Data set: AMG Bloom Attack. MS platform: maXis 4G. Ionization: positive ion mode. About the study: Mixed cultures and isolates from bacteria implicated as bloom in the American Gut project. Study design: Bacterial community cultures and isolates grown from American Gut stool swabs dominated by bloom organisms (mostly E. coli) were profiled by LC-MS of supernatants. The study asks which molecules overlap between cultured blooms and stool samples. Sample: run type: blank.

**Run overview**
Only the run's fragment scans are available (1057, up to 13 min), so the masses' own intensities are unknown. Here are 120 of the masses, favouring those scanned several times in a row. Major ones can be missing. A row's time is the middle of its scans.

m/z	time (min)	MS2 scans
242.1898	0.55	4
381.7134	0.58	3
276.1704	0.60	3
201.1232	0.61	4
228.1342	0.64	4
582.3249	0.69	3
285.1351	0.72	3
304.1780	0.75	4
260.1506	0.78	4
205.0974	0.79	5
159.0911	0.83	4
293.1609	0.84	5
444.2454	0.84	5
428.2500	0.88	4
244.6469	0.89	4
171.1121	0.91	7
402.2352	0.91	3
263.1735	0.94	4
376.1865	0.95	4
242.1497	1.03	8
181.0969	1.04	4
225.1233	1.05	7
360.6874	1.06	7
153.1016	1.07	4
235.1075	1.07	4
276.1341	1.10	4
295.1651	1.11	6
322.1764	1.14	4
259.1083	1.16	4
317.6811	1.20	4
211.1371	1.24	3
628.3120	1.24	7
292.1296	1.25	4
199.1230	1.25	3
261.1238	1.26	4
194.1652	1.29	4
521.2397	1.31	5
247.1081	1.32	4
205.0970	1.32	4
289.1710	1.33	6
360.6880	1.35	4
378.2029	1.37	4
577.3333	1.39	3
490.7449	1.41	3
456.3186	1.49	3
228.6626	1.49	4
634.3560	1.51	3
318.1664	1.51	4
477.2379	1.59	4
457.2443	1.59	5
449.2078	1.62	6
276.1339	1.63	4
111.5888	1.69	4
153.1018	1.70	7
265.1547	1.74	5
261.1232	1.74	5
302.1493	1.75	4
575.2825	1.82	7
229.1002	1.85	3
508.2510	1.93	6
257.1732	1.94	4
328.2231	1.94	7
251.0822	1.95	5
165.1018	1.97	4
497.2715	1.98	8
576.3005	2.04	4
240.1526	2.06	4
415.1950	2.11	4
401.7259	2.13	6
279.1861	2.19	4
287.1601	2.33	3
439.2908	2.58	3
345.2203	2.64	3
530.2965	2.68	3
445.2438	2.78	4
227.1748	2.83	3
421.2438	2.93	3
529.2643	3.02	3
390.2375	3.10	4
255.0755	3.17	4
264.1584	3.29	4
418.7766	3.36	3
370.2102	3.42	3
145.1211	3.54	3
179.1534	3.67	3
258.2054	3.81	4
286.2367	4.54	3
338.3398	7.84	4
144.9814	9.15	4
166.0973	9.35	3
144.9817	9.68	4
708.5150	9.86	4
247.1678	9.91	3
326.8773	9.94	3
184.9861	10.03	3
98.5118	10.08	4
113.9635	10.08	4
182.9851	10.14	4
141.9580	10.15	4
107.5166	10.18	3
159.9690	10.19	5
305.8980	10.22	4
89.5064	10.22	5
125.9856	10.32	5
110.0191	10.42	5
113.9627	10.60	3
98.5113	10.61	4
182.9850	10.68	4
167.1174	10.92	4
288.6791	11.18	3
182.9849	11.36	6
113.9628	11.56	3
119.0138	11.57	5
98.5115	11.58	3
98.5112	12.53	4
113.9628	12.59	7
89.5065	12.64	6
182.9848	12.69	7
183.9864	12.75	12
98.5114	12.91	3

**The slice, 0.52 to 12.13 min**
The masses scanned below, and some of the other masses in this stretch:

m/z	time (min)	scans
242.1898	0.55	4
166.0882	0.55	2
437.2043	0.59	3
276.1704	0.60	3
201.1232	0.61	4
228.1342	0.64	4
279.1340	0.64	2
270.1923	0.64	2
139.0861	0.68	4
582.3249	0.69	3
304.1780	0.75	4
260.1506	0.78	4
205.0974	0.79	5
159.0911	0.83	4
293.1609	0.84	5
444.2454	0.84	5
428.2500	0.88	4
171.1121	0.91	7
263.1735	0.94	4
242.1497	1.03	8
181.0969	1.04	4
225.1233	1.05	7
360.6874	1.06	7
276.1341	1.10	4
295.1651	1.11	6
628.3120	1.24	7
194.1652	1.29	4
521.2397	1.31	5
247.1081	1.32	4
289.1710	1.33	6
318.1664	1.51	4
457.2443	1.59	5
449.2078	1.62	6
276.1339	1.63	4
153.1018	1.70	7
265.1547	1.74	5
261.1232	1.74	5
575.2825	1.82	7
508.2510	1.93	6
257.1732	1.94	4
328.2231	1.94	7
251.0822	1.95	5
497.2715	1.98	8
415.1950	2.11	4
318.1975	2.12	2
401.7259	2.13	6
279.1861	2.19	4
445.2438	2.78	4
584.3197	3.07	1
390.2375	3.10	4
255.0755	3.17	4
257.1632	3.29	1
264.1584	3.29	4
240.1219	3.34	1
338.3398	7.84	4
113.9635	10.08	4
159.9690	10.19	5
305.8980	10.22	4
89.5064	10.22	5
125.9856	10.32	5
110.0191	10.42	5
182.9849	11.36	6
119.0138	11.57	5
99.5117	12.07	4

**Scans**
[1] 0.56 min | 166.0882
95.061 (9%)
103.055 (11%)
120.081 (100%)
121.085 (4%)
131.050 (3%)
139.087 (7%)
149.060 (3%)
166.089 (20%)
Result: The ion is C9H12NO2+. Likely class: Carboxylic acids and derivatives.
Peaks: 120.081 C8H10N+ loss of CH2O2 | 103.055 C8H7+ loss of CH5NO2

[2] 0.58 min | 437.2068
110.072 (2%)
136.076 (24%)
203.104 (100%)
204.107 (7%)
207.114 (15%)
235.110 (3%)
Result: Ion C20H29N4O7+, likely [M+H]+ of C20H28N4O7; structure open. Likely class: Polypeptides.
Possible structures for C20H28N4O7 [M+H]+ (probability): CC(N)C(=O)NC(Cc1ccc(O)cc1)C(=O)N1CCCC1C(=O)NC(CO)C(=O)O (in silico) (21%) | not listed (79%)
Peaks: 136.076 C8H10NO+

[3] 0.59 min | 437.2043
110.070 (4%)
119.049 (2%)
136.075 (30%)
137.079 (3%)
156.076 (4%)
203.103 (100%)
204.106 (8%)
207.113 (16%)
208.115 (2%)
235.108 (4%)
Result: Ion C20H29N4O7+, likely [M+H]+ of C20H28N4O7; structure open. Likely class: Polypeptides.
Possible structures for C20H28N4O7 [M+H]+ (probability): CC(N)C(=O)NC(Cc1ccc(O)cc1)C(=O)N1CCCC1C(=O)NC(CO)C(=O)O (in silico) (21%) | not listed (79%)
Peaks: 207.113 C11H15N2O2+ | 203.103 C8H15N2O4+ | 136.075 C8H10NO+ | 110.070 C5H8N3+

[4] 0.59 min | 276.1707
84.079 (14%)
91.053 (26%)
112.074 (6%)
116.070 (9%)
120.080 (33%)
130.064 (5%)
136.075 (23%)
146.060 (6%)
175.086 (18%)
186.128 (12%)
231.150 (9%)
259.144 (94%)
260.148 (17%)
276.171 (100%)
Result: The ion is C15H22N3O2+. Likely class: Carboxylic acids and derivatives.
Possible structures for C15H21N3O2 [M+H]+ (probability): 3-(4-aminobutyl)-6-benzylpiperazine-2,5-dione, NCCCCC1NC(=O)C(Cc2ccccc2)NC1=O (41%) | not listed (59%)
Peaks: 276.171 C15H22N3O2+ (precursor) | 259.144 C15H19N2O2+ loss of NH3 | 231.150 C14H19N2O+ loss of CH3NO | 186.128 C13H16N+ loss of C2H6N2O2 | 175.086 C10H11N2O+ loss of C5H11NO | 146.060 C9H8NO+ loss of C6H14N2O | 136.075 C8H10NO+ loss of C7H12N2O | 130.064 C9H8N+ loss of C6H14N2O2 | 120.080 C8H10N+ loss of C7H12N2O2 | 116.070 C5H10NO2+ loss of C10H12N2 | 112.074 C6H10NO+ loss of C9H12N2O | 91.053 C7H7+ loss of C8H15N3O2 | 84.079 C5H10N+ loss of C10H12N2O2

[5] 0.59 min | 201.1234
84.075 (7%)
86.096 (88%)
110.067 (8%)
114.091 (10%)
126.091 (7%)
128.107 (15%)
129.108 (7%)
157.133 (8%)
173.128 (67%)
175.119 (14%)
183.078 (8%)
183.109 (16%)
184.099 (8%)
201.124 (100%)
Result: Ion C9H17N2O3+, likely [M+H]+ of C9H16N2O3; structure open. Likely class: Carboxylic acids and derivatives.
Peaks: 201.124 C9H17N2O3+ (precursor) | 173.128 C8H17N2O2+ loss of CO | 157.133 C8H17N2O+ loss of CO2 | 128.107 C7H14NO+ loss of C2H3NO2 | 126.091 C7H12NO+ loss of C2H5NO2 | 114.091 C6H12NO+ loss of C3H5NO2 | 86.096 C5H12N+ loss of C4H5NO3

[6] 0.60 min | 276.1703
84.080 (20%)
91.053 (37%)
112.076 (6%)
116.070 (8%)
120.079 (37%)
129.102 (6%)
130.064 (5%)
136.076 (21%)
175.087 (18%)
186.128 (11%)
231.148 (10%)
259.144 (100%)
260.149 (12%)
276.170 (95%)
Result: The ion is C15H22N3O2+. Likely class: Carboxylic acids and derivatives.
Possible structures for C15H21N3O2 [M+H]+ (probability): 3-(4-aminobutyl)-6-benzylpiperazine-2,5-dione, NCCCCC1NC(=O)C(Cc2ccccc2)NC1=O (41%) | not listed (59%)
Peaks: 276.170 C15H22N3O2+ (precursor) | 259.144 C15H19N2O2+ loss of NH3 | 231.148 C14H19N2O+ loss of CH3NO | 186.128 C13H16N+ loss of C2H6N2O2 | 175.087 C10H11N2O+ loss of C5H11NO | 136.076 C8H10NO+ loss of C7H12N2O | 130.064 C9H8N+ loss of C6H14N2O2 | 129.102 C6H13N2O+ loss of C9H9NO | 120.079 C8H10N+ loss of C7H12N2O2 | 116.070 C5H10NO2+ loss of C10H12N2 | 112.076 C6H10NO+ loss of C9H12N2O | 91.053 C7H7+ loss of C8H15N3O2 | 84.080 C5H10N+ loss of C10H12N2O2

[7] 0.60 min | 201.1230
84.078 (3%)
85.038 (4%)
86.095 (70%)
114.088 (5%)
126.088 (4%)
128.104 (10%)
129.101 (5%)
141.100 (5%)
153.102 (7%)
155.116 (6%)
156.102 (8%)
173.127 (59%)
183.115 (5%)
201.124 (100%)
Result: Ion C9H17N2O3+, likely [M+H]+ of C9H16N2O3; structure open. Likely class: Carboxylic acids and derivatives.
Peaks: 201.124 C9H17N2O3+ (precursor) | 173.127 C8H17N2O2+ loss of CO | 156.102 C8H14NO2+ loss of CH3NO | 155.116 C8H15N2O+ loss of CH2O2 | 153.102 C8H13N2O+ loss of CH4O2 | 141.100 C7H13N2O+ loss of C2H4O2 | 129.101 C6H13N2O+ loss of C3H4O2 | 86.095 C5H12N+ loss of C4H5NO3 | 85.038 C3H5N2O+ loss of C6H12O2

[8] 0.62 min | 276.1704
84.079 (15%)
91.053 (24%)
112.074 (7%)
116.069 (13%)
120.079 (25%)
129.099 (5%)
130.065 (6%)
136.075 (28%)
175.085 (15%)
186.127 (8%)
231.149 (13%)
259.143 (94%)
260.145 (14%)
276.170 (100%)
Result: The ion is C15H22N3O2+.
Possible structures for C15H21N3O2 [M+H]+ (probability): 3-(4-aminobutyl)-6-benzylpiperazine-2,5-dione, NCCCCC1NC(=O)C(Cc2ccccc2)NC1=O (41%) | not listed (59%)
Peaks: 276.170 C15H22N3O2+ (precursor) | 259.143 C15H19N2O2+ loss of NH3 | 231.149 C14H19N2O+ loss of CH3NO | 186.127 C13H16N+ loss of C2H6N2O2 | 175.085 C10H11N2O+ loss of C5H11NO | 136.075 C8H10NO+ loss of C7H12N2O | 130.065 C9H8N+ loss of C6H14N2O2 | 120.079 C8H10N+ loss of C7H12N2O2 | 116.069 C5H10NO2+ loss of C10H12N2 | 112.074 C6H10NO+ loss of C9H12N2O | 91.053 C7H7+ loss of C8H15N3O2 | 84.079 C5H10N+ loss of C10H12N2O2

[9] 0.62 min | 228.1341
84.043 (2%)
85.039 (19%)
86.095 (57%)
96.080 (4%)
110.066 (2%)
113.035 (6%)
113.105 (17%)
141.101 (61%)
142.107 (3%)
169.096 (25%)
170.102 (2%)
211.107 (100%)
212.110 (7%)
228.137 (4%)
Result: Ion C10H18N3O3+, likely [M+H]+ of C10H17N3O3; structure open. Likely class: Carboxylic acids and derivatives.
Possible structures for C10H17N3O3 [M+H]+ (probability): CC(C)CC1NC(=O)C(CC(N)=O)NC1=O (30%) | Cordycedipeptide A, CCC(C)C1NC(=O)C(CC(N)=O)NC1=O (12%) | not listed (58%)
Peaks: 211.107 C10H15N2O3+ loss of NH3 | 169.096 C8H13N2O2+ loss of C2H5NO | 141.101 C7H13N2O+ loss of C3H5NO2 | 113.105 C6H13N2+ loss of C4H5NO3 | 113.035 C4H5N2O2+ loss of C6H13NO | 96.080 C6H10N+ loss of C4H8N2O3 | 86.095 C5H12N+ loss of C5H6N2O3 | 85.039 C3H5N2O+ loss of C7H13NO2

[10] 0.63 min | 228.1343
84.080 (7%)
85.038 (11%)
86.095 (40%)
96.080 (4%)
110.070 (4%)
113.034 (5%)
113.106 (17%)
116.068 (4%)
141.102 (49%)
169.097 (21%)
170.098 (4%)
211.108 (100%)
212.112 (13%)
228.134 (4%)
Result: Ion C10H18N3O3+, likely [M+H]+ of C10H17N3O3; structure open.
Possible structures for C10H17N3O3 [M+H]+ (probability): Cordycedipeptide A, CCC(C)C1NC(=O)C(CC(N)=O)NC1=O (39%) | CC(C)CC1NC(=O)C(CC(N)=O)NC1=O (20%) | not listed (41%)
Peaks: 228.134 C10H18N3O3+ (precursor) | 211.108 C10H15N2O3+ loss of NH3 | 169.097 C8H13N2O2+ loss of C2H5NO | 141.102 C7H13N2O+ loss of C3H5NO2 | 113.106 C6H13N2+ loss of C4H5NO3 | 113.034 C4H5N2O2+ loss of C6H13NO | 110.070 C5H8N3+ loss of C5H10O3 | 86.095 C5H12N+ loss of C5H6N2O3 | 85.038 C3H5N2O+ loss of C7H13NO2 | 84.080 C5H10N+ loss of C5H8N2O3

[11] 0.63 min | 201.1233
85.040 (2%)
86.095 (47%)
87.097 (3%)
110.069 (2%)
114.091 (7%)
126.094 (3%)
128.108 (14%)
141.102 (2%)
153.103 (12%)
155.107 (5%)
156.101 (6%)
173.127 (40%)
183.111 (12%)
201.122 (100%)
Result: Ion C9H17N2O3+, likely [M+H]+ of C9H16N2O3; structure open. Likely class: Carboxylic acids and derivatives.
Peaks: 183.111 C9H15N2O2+ loss of H2O | 173.127 C8H17N2O2+ loss of CO | 156.101 C8H14NO2+ loss of CH3NO | 153.103 C8H13N2O+ loss of CH4O2 | 141.102 C7H13N2O+ loss of C2H4O2 | 128.108 C7H14NO+ loss of C2H3NO2 | 114.091 C6H12NO+ loss of C3H5NO2 | 86.095 C5H12N+ loss of C4H5NO3 | 85.040 C3H5N2O+ loss of C6H12O2

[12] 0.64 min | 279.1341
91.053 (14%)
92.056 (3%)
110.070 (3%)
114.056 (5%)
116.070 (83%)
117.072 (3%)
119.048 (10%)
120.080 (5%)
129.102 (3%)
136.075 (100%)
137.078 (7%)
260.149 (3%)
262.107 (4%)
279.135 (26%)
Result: [M+H]+ of tyrosyl-proline (C14H18N2O4); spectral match. c1(CC(N)C(=O)N2CCCC2C(=O)O)ccc(O)cc1.
Peaks: 279.135 C14H19N2O4+ (precursor) | 262.107 C14H16NO4+ loss of NH3 | 136.075 C8H10NO+ tyrosine immonium | 120.080 C8H10N+ phenylalanine immonium | 119.048 C8H7O+ loss of C6H12N2O3 | 116.070 C5H10NO2+ loss of C9H9NO2 | 114.056 C5H8NO2+ loss of C9H11NO2 | 91.053 C7H7+ benzyl/tropylium

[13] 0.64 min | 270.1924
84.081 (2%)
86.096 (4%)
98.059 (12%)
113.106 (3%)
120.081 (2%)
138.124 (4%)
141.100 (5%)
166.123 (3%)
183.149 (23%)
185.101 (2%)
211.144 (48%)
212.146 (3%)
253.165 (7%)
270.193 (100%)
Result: Ion C12H24N5O2+, likely [M+H]+ of C12H23N5O2; structure open. Likely class: Carboxylic acids and derivatives.
Possible structures for C12H23N5O2 [M+H]+ (probability): cyclo(L-Leu-Arg), CC(C)CC1NC(=O)C(CCCNC(=N)N)NC1=O (44%) | CCC(C)C1NC(=O)C(CCCNC(=N)N)NC1=O (in silico) (7%) | not listed (49%)
Peaks: 270.193 C12H24N5O2+ (precursor) | 253.165 C12H21N4O2+ loss of NH3 | 211.144 C11H19N2O2+ loss of CH5N3 | 185.101 C7H13N4O2+ loss of C5H11N | 183.149 C10H19N2O+ loss of C2H5N3O | 166.123 C10H16NO+ loss of C2H8N4O | 120.081 C8H10N+ loss of C4H14N4O2 | 113.106 C6H13N2+ loss of C6H11N3O2 | 98.059 C5H8NO+ loss of C7H16N4O | 86.096 C5H12N+ loss of C7H12N4O2

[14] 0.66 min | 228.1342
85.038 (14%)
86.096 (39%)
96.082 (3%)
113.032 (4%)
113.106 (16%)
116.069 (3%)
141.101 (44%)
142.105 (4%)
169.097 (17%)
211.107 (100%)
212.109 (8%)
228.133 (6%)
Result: Ion C10H18N3O3+, likely [M+H]+ of C10H17N3O3; structure open. Likely class: Carboxylic acids and derivatives.
Possible structures for C10H17N3O3 [M+H]+ (probability): Cordycedipeptide A, CCC(C)C1NC(=O)C(CC(N)=O)NC1=O (39%) | CC(C)CC1NC(=O)C(CC(N)=O)NC1=O (20%) | not listed (41%)
Peaks: 228.133 C10H18N3O3+ (precursor) | 211.107 C10H15N2O3+ loss of NH3 | 169.097 C8H13N2O2+ loss of C2H5NO | 141.101 C7H13N2O+ loss of C3H5NO2 | 113.106 C6H13N2+ loss of C4H5NO3 | 86.096 C5H12N+ loss of C5H6N2O3 | 85.038 C3H5N2O+ loss of C7H13NO2

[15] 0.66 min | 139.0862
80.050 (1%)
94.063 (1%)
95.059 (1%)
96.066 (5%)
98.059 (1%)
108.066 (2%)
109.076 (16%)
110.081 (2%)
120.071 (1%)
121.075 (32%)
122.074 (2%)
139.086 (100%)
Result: Ion C7H11N2O+, likely [M+H]+ of C7H10N2O; structure open.
Possible structures for C7H10N2O [M+H]+ (probability): (5-cyclopropyl-1H-imidazol-2-yl)methanol, OCc1ncc(C2CC2)[nH]1 (4%) | [1-(1H-imidazol-5-yl)cyclopropyl]methanol, OCC1(c2cnc[nH]2)CC1 (4%) | 3-(2-methyl-1H-imidazol-5-yl)prop-2-en-1-ol, Cc1ncc(C=CCO)[nH]1 (3%) | not listed (89%)
Peaks: 139.086 C7H11N2O+ (precursor) | 121.075 C7H9N2+ loss of H2O | 109.076 C6H9N2+ loss of CH2O | 98.059 C5H8NO+ loss of C2H3N

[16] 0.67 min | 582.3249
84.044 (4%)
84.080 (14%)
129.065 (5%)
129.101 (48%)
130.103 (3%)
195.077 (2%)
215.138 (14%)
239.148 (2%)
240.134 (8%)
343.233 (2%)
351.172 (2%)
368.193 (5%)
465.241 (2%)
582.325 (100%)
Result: Ion C26H44N7O8+, likely [M+H]+ of C26H43N7O8; structure open. Likely class: Polypeptides.
Peaks: 582.325 C26H44N7O8+ (precursor) | 368.193 C16H26N5O5+ | 351.172 C14H27N2O8+ | 240.134 C11H18N3O3+ | 215.138 C10H19N2O3+ | 129.101 C6H13N2O+ | 129.065 C5H9N2O2+ | 84.080 C5H10N+ | 84.044 C4H6NO+

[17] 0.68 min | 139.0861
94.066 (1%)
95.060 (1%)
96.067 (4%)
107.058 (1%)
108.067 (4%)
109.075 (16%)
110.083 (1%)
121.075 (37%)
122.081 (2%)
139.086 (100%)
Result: Ion C7H11N2O+, likely [M+H]+ of C7H10N2O; structure open.
Possible structures for C7H10N2O [M+H]+ (probability): 2-(3-methylpyrazin-2-yl)ethanol, Cc1nccnc1CCO (24%) | 2-(6-methylpyrazin-2-yl)ethanol, Cc1cncc(CCO)n1 (21%) | 2-(5-methylpyrazin-2-yl)ethanol, Cc1cnc(CCO)cn1 (5%) | 3-(2-methyl-1H-imidazol-5-yl)prop-2-en-1-ol, Cc1ncc(C=CCO)[nH]1 (3%) | not listed (47%)
Peaks: 139.086 C7H11N2O+ (precursor) | 121.075 C7H9N2+ loss of H2O | 109.075 C6H9N2+ loss of CH2O

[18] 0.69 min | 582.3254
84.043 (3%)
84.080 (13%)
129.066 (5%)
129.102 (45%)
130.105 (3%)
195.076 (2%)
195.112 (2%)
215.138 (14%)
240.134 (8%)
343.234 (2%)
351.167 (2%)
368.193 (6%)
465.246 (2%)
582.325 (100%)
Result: Ion C26H44N7O8+, likely [M+H]+ of C26H43N7O8; structure open.
Peaks: 582.325 C26H44N7O8+ (precursor) | 368.193 C16H26N5O5+ | 240.134 C11H18N3O3+ | 215.138 C10H19N2O3+ | 195.112 C10H15N2O2+ | 195.076 C9H11N2O3+ | 129.102 C6H13N2O+ | 129.066 C5H9N2O2+ | 84.080 C5H10N+ | 84.043 C4H6NO+

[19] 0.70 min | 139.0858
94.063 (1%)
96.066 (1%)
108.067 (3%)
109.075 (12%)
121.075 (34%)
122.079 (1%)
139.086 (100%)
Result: Ion C7H11N2O+, likely [M+H]+ of C7H10N2O; structure open.
Possible structures for C7H10N2O [M+H]+ (probability): 2-(3-methylpyrazin-2-yl)ethanol, Cc1nccnc1CCO (24%) | 2-(6-methylpyrazin-2-yl)ethanol, Cc1cncc(CCO)n1 (21%) | 2-(5-methylpyrazin-2-yl)ethanol, Cc1cnc(CCO)cn1 (5%) | 3-(2-methyl-1H-imidazol-5-yl)prop-2-en-1-ol, Cc1ncc(C=CCO)[nH]1 (3%) | not listed (47%)
Peaks: 139.086 C7H11N2O+ (precursor) | 121.075 C7H9N2+ loss of H2O | 109.075 C6H9N2+ loss of CH2O

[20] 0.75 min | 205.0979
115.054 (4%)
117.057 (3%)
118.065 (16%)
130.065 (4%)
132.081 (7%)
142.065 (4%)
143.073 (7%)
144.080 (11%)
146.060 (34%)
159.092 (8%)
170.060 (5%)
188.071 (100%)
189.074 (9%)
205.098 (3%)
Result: Neutral formula C11H12N2O2 ([M+H]+); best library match Tryptophan, SMILES c1ccc2[nH]cc(CC(N)C(=O)O)c2c1. Alternative with the same formula: O=C(O)CNCc1c[nH]c2ccccc12. (Indoles and derivatives).
Peaks: 205.098 C11H13N2O2+ (precursor) | 188.071 C11H10NO2+ loss of NH3 | 170.060 C11H8NO+ loss of H2O + NH3 | 159.092 C10H11N2+ loss of CH2O2 | 146.060 C9H8NO+ loss of C2H5NO | 144.080 C10H10N+ loss of CH3NO2 | 142.065 C10H8N+ loss of CH5NO2 | 132.081 C9H10N+ loss of C2H3NO2 | 130.065 C9H8N+ loss of C2H5NO2 | 118.065 C8H8N+ loss of C3H5NO2 | 115.054 C9H7+ loss of C2H6N2O2

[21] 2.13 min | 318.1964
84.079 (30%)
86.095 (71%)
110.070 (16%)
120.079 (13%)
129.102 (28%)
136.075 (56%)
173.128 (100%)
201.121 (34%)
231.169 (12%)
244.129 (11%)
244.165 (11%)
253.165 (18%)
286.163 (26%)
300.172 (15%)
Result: Small ions: 86.095 C5H12N+, 84.079 C5H10N+. Commonly read as 86.095 (leucine or isoleucine immonium), 84.079 (lysine or pipecolate immonium), though other structures fit.

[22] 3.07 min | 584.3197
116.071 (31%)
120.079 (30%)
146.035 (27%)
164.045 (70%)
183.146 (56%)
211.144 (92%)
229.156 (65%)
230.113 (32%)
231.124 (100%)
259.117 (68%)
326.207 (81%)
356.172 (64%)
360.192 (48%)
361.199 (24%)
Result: Small ions: 116.071 C5H10NO2+.

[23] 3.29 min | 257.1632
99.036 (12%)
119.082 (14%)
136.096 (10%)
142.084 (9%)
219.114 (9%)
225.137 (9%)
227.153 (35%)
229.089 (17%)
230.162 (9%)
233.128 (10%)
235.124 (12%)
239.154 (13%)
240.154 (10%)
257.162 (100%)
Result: Ion formula probably C16H21N2O+. This scan alone may not settle the call.

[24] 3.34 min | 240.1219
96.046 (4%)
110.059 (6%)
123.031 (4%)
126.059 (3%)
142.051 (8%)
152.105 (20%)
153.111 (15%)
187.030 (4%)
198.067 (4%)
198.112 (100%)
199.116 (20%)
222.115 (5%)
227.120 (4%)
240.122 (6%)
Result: Ion C12H18NO4+, likely [M+H]+ of C12H17NO4; structure open. This scan alone may not settle the call.
Peaks: 240.122 C12H18NO4+ (precursor) | 198.112 C10H16NO3+ loss of C2H2O | 152.105 C9H14NO+ loss of C3H4O3 | 142.051 C6H8NO3+ loss of C6H10O | 110.059 C6H8NO+ loss of C6H10O3

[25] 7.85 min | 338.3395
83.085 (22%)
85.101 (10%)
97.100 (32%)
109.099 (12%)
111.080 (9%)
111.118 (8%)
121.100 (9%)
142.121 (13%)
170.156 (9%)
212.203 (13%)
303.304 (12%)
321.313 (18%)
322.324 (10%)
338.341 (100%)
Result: Ion C22H44NO+, likely [M+H]+ of C22H43NO; structure open.
Peaks: 338.341 C22H44NO+ (precursor) | 321.313 C22H41O+ loss of NH3 | 303.304 C22H39+ loss of H2O + NH3 | 142.121 C8H16NO+ loss of C14H28 | 121.100 C9H13+ | 111.080 C7H11O+ | 109.099 C8H13+ | 97.100 C7H13+ | 85.101 C6H13+ | 83.085 C6H11+

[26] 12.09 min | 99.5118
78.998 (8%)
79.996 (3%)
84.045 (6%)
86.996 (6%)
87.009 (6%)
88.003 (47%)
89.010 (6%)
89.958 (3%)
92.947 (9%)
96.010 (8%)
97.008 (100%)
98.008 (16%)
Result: No confident match or formula.

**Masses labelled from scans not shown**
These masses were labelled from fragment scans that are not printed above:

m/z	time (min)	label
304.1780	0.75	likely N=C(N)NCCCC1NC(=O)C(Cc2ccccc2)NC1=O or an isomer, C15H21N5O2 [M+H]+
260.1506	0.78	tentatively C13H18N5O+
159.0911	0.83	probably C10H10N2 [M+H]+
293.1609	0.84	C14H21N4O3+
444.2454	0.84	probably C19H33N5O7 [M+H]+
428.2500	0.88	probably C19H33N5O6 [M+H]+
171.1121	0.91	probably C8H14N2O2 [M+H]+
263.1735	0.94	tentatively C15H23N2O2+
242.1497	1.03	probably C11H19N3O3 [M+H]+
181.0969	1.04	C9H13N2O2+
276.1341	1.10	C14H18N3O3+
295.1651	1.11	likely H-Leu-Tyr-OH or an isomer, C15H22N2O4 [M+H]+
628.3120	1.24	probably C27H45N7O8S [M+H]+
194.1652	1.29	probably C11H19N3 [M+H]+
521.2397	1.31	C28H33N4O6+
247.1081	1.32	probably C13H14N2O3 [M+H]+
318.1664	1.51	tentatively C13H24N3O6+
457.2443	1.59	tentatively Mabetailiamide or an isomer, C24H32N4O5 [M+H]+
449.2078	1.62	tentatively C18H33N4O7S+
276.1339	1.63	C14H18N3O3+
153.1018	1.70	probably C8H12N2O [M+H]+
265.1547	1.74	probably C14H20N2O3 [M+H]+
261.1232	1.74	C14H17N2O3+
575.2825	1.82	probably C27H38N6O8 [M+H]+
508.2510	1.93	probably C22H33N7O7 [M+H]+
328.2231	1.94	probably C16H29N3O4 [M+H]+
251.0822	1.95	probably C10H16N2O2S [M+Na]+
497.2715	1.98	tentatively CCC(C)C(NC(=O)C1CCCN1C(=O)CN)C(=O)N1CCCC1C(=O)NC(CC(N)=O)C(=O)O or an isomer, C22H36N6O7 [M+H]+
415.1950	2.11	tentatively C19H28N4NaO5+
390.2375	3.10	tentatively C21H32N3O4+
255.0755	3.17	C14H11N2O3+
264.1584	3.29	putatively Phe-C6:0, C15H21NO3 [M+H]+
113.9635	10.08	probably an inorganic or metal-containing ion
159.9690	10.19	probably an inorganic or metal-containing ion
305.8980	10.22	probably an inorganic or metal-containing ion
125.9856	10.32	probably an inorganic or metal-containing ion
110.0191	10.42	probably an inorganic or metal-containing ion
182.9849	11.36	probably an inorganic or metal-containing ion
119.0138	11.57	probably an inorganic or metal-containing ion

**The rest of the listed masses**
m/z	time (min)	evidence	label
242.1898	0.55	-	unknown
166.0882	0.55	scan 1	C9H12NO2+
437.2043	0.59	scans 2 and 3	probably C20H28N4O7 [M+H]+
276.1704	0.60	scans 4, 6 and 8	C15H22N3O2+
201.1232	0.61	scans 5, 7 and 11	probably C9H16N2O3 [M+H]+
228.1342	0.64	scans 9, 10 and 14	probably C10H17N3O3 [M+H]+
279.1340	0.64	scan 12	putatively tyrosyl-proline, C14H18N2O4 [M+H]+
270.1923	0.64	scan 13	probably C12H23N5O2 [M+H]+
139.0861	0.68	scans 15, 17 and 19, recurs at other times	probably C7H10N2O [M+H]+ (perhaps background, or a peak's tail)
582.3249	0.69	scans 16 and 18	probably C26H43N7O8 [M+H]+
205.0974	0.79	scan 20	putatively Tryptophan or an isomer, C11H12N2O2 [M+H]+
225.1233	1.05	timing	probably [M+H-NH3]+ of the molecule that gives 242.1497 (C11H19N3O3)
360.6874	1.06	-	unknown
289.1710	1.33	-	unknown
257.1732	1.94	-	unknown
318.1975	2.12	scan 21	unknown
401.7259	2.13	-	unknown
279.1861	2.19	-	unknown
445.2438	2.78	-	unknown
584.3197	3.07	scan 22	unknown
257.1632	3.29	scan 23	tentatively C16H21N2O+
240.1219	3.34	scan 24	probably C12H17NO4 [M+H]+
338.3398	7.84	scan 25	probably C22H43NO [M+H]+
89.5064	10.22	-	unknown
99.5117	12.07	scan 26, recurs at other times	unknown (perhaps background, or a peak's tail)

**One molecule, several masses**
- At 1.03 min, 2 masses probably come from one molecule, C11H19N3O3: 242.1497 [M+H]+ and 225.1233 [M+H-NH3]+.